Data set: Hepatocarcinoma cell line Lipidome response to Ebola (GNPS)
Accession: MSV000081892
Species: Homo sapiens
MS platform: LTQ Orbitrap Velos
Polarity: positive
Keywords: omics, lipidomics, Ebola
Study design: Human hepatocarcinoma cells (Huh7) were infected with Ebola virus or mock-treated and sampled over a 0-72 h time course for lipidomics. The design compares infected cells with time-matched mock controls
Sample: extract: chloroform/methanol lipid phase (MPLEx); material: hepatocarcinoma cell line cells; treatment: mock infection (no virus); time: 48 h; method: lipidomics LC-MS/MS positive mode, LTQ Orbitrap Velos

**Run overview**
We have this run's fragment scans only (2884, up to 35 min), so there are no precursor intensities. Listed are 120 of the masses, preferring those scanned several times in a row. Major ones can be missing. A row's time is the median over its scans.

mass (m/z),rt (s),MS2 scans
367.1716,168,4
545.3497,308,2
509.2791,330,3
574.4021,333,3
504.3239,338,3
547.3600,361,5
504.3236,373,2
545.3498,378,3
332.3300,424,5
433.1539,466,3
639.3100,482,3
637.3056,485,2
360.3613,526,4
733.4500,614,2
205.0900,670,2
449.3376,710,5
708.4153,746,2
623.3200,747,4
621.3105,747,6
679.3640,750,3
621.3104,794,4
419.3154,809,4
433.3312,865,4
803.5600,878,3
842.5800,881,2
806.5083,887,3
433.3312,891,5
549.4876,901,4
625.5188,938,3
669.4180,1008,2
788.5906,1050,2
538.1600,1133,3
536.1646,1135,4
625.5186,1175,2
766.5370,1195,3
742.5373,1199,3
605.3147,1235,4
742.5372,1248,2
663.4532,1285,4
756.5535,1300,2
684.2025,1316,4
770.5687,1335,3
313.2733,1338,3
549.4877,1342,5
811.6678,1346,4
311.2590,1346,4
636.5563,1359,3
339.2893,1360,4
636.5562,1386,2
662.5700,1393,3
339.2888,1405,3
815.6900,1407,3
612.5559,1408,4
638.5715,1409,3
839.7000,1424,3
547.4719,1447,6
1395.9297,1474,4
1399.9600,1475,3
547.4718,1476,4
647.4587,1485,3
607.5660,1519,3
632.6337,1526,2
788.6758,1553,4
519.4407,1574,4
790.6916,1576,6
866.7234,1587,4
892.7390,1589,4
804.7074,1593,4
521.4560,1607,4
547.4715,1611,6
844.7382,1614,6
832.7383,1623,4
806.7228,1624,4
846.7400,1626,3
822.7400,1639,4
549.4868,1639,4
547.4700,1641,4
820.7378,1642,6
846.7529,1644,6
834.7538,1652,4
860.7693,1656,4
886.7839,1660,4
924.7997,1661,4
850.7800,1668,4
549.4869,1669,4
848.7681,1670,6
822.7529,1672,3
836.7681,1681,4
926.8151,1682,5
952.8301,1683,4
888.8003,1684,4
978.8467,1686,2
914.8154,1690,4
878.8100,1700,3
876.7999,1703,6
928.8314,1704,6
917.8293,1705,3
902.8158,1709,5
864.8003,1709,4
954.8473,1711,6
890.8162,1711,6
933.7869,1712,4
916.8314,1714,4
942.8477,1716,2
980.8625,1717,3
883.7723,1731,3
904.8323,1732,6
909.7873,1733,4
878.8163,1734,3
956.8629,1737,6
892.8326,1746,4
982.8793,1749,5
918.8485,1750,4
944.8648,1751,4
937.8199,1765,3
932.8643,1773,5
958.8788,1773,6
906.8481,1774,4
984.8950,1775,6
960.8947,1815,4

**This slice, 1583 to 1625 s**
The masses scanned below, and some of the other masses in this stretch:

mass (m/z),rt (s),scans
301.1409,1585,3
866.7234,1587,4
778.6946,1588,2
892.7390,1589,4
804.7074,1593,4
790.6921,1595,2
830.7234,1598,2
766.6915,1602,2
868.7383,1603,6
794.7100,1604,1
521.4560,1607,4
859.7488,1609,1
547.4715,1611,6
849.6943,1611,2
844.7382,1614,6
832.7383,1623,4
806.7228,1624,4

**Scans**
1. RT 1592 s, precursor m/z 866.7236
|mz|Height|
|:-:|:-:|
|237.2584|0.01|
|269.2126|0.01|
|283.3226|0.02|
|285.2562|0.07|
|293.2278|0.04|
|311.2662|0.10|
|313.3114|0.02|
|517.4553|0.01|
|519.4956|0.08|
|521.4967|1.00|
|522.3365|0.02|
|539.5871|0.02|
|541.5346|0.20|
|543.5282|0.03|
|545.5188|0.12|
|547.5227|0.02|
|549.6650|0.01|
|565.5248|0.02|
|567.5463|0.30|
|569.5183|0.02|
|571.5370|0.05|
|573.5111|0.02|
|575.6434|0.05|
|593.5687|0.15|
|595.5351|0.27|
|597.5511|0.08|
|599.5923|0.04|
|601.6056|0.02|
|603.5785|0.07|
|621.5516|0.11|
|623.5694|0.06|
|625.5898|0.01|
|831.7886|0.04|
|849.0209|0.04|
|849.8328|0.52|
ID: Ion formula probably C55H96NO6+. Class: Glycerolipids.
Peak assignments: 293.2278 C22H29+; 519.4956 C38H63+; 521.4967 C37H63N+•; 541.5346 C38H69O+; 545.5188 C36H67NO2+•; 593.5687 C42H73O+; 595.5351 C40H69NO2+•; 621.5516 C42H71NO2+•

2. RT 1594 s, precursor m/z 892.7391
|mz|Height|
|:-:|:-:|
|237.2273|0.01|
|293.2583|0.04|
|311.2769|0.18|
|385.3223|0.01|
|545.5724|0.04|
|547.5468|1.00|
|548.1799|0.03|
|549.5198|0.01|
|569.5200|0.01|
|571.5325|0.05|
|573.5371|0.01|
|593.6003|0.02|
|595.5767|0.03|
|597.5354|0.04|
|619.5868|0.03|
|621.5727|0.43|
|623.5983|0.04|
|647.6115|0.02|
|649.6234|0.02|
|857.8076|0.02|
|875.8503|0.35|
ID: Ion formula probably C57H98NO6+. A better scan would help confirm this.
Peak assignments: 547.5468 C37H71O2+; 623.5983 C40H79O4+

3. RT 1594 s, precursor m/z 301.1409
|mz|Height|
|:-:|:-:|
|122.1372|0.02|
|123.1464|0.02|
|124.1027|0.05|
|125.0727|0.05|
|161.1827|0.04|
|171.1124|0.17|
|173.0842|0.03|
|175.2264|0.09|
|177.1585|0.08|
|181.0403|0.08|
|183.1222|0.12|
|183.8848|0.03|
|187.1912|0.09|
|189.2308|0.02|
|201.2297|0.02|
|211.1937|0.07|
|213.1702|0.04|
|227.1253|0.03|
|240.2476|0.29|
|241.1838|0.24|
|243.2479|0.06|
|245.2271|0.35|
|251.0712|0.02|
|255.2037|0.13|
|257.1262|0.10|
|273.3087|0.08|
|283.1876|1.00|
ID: The ion is C16H22NaO4+. This ion alone may not settle the call. Some main peaks are unassigned, so the spectrum may be mixed.

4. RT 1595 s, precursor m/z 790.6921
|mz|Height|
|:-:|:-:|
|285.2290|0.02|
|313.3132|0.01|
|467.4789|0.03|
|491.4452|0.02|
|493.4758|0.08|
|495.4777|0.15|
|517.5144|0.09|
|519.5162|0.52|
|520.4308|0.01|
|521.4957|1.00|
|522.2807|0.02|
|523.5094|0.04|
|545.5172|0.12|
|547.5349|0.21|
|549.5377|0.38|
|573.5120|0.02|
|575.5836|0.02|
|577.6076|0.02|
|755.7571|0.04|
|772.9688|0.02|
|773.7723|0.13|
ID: Ion formula probably C49H92NO6+.
Peak assignments: 495.4777 C32H63O3+; 519.5162 C35H67O2+; 521.4957 C34H65O3+

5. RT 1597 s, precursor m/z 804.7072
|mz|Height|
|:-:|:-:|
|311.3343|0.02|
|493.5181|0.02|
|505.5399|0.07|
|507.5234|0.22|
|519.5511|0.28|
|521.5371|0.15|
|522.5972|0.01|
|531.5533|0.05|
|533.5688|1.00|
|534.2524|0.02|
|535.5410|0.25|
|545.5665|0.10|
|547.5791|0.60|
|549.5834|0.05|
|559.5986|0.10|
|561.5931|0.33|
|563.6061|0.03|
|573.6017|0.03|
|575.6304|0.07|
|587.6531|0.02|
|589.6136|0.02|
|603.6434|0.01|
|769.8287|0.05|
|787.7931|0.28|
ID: Ion formula probably C50H94NO6+.

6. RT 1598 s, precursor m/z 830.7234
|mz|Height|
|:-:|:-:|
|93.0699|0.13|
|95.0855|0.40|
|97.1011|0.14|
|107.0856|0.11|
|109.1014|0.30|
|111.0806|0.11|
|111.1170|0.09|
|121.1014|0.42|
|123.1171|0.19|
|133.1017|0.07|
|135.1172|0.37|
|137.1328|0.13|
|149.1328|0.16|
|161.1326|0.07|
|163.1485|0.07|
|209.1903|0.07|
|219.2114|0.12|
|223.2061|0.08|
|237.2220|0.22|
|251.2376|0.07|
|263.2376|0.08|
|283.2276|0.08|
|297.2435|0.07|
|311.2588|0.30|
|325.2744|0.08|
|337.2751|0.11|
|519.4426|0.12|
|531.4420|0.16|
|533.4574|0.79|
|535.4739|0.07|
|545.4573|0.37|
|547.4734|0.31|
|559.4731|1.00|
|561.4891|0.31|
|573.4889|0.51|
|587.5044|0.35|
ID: [M+NH4]+ of TG 49:4, C52H92O6 (rule-based lipid annotation). Only the total of carbons and double bonds is known.
Peak assignments: 93.0699 C7H9+; 95.0855 C7H11+; 97.1011 C7H13+; 107.0856 C8H11+; 109.1014 C8H13+; 111.0806 C7H11O+; 111.1170 C8H15+; 121.1014 C9H13+; 123.1171 C9H15+; 133.1017 C10H13+; 135.1172 C10H15+; 137.1328 C10H17+; 149.1328 C11H17+; 161.1326 C12H17+; 163.1485 C12H19+; 209.1903 C14H25O+; 219.2114 C16H27+; 223.2061 C15H27O+; 237.2220 C16H29O+; 251.2376 C17H31O+; 263.2376 C18H31O+; 283.2276 C17H31O3+; 297.2435 C18H33O3+; 311.2588 C19H35O3+; 325.2744 C20H37O3+; 337.2751 C21H37O3+; 519.4426 C33H59O4+; 531.4420 C34H59O4+; 533.4574 C34H61O4+; 535.4739 C34H63O4+; 545.4573 C35H61O4+; 547.4734 C35H63O4+; 559.4731 C36H63O4+; 561.4891 C36H65O4+; 573.4889 C37H65O4+; 587.5044 C38H67O4+

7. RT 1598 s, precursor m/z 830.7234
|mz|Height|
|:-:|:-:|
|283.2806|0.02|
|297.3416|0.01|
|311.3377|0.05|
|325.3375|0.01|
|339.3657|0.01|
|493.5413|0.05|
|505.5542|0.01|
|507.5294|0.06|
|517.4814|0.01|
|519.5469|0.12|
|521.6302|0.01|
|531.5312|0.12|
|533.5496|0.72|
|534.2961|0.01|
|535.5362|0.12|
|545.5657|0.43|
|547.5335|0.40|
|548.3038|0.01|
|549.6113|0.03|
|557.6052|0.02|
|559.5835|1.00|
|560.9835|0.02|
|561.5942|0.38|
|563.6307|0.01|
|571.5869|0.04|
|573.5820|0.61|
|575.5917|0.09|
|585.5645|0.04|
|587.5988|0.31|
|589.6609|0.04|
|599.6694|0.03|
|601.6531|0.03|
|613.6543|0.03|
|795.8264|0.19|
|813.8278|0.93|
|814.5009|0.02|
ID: Ion formula probably C52H96NO6+.

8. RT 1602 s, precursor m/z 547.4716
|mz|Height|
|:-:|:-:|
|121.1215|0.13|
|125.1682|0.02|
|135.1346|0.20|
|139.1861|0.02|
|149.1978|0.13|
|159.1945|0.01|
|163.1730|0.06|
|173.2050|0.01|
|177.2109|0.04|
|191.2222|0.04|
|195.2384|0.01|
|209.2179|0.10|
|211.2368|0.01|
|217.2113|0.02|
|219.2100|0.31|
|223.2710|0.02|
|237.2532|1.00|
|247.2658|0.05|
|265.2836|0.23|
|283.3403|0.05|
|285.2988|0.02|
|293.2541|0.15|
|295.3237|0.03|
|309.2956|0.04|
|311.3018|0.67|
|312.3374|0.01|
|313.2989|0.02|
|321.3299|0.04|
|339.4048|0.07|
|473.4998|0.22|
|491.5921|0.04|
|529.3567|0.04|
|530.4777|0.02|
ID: Ion formula probably C35H63O4+. A better scan would help confirm this. Some main peaks are unassigned, so the spectrum may be mixed.

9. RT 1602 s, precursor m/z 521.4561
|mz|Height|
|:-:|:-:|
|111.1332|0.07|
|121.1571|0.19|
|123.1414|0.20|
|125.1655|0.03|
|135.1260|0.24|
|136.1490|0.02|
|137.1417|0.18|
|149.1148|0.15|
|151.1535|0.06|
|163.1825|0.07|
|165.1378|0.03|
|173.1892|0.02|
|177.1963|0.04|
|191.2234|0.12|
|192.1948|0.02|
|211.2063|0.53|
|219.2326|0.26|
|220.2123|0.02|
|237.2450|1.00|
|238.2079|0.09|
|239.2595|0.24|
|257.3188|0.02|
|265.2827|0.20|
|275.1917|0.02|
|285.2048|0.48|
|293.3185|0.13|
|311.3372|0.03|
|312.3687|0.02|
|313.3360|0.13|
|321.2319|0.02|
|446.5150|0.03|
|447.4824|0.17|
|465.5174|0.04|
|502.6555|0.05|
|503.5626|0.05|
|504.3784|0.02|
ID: Ion formula probably C33H61O4+. A better scan would help confirm this. Some main peaks are unassigned, so the spectrum may be mixed.

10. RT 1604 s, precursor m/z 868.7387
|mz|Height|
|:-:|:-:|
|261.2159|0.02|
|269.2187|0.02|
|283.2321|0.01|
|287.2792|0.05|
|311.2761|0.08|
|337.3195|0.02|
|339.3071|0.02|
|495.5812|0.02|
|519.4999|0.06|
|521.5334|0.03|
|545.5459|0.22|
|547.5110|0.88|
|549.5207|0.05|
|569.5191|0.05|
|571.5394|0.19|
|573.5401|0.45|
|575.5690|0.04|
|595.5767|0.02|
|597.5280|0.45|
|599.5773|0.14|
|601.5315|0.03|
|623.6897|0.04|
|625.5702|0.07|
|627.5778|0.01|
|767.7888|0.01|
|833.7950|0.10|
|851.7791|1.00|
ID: Ion formula probably C55H98NO6+.

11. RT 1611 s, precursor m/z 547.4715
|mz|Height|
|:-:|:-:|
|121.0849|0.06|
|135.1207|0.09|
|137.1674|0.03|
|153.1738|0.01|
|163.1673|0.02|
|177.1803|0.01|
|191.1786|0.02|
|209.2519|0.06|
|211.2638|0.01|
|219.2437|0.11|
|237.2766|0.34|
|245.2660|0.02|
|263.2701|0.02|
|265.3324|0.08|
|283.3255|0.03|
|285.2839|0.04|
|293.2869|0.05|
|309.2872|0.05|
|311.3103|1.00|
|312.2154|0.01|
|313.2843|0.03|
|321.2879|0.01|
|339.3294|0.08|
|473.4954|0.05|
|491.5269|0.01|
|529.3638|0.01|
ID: Ion formula probably C35H63O4+. A better scan would help confirm this. Some main peaks are unassigned, so the spectrum may be mixed.

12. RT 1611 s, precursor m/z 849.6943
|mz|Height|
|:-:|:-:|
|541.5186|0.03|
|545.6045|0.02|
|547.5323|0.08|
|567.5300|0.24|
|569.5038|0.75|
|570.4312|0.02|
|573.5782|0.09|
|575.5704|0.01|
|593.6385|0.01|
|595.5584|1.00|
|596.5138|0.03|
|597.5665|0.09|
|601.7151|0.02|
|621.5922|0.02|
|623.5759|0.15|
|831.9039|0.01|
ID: Ion formula probably C53H94NaO6+. A better scan would help confirm this.

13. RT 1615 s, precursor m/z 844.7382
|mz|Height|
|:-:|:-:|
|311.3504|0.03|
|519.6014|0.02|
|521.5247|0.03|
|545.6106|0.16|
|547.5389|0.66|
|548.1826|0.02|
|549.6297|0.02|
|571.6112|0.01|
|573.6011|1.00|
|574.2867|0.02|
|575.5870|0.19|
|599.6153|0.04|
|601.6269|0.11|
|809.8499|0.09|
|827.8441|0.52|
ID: Ion formula probably C53H98NO6+.

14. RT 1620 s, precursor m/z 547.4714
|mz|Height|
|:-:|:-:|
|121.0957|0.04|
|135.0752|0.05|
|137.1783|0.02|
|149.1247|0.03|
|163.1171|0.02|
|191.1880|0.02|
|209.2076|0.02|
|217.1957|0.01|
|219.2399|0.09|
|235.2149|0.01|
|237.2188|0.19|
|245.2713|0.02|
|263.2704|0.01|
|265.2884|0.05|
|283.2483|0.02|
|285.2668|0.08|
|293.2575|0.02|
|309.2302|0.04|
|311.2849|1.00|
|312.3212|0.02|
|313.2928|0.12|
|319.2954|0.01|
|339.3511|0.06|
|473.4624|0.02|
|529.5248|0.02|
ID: The ion is C35H63O4+. A better scan would help confirm this. Some main peaks are unassigned, so the spectrum may be mixed.

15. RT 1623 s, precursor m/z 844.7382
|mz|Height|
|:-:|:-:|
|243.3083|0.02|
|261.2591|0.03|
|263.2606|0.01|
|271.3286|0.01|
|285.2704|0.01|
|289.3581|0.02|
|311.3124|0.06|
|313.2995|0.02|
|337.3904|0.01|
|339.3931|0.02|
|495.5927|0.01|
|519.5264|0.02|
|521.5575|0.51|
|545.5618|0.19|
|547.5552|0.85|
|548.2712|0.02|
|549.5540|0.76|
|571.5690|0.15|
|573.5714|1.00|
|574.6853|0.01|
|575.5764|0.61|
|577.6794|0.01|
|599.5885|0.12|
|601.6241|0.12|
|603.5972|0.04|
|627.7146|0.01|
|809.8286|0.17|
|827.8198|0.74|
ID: Ion formula probably C53H98NO6+. A better scan would help confirm this.

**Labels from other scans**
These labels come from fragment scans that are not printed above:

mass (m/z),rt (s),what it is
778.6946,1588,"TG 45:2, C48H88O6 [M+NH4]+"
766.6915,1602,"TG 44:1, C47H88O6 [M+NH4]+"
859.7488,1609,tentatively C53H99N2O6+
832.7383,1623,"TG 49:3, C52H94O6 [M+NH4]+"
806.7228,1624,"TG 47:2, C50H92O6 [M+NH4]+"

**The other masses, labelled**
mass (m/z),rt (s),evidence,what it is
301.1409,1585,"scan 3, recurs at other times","probably C16H22NaO4+ (the spectrum may be mixed) (perhaps background, or a peak's tail)"
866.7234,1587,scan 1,tentatively C55H96NO6+
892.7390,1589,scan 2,tentatively C57H98NO6+
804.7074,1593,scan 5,tentatively C50H94NO6+
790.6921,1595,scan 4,tentatively C49H92NO6+
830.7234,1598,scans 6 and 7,"TG 49:4, C52H92O6 [M+NH4]+"
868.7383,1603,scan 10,tentatively C55H98NO6+
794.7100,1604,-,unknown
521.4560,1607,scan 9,tentatively C33H61O4+ (the spectrum may be mixed)
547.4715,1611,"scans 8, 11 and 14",tentatively C35H63O4+ (the spectrum may be mixed)
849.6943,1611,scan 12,tentatively C53H94NaO6+
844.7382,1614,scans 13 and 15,tentatively C53H98NO6+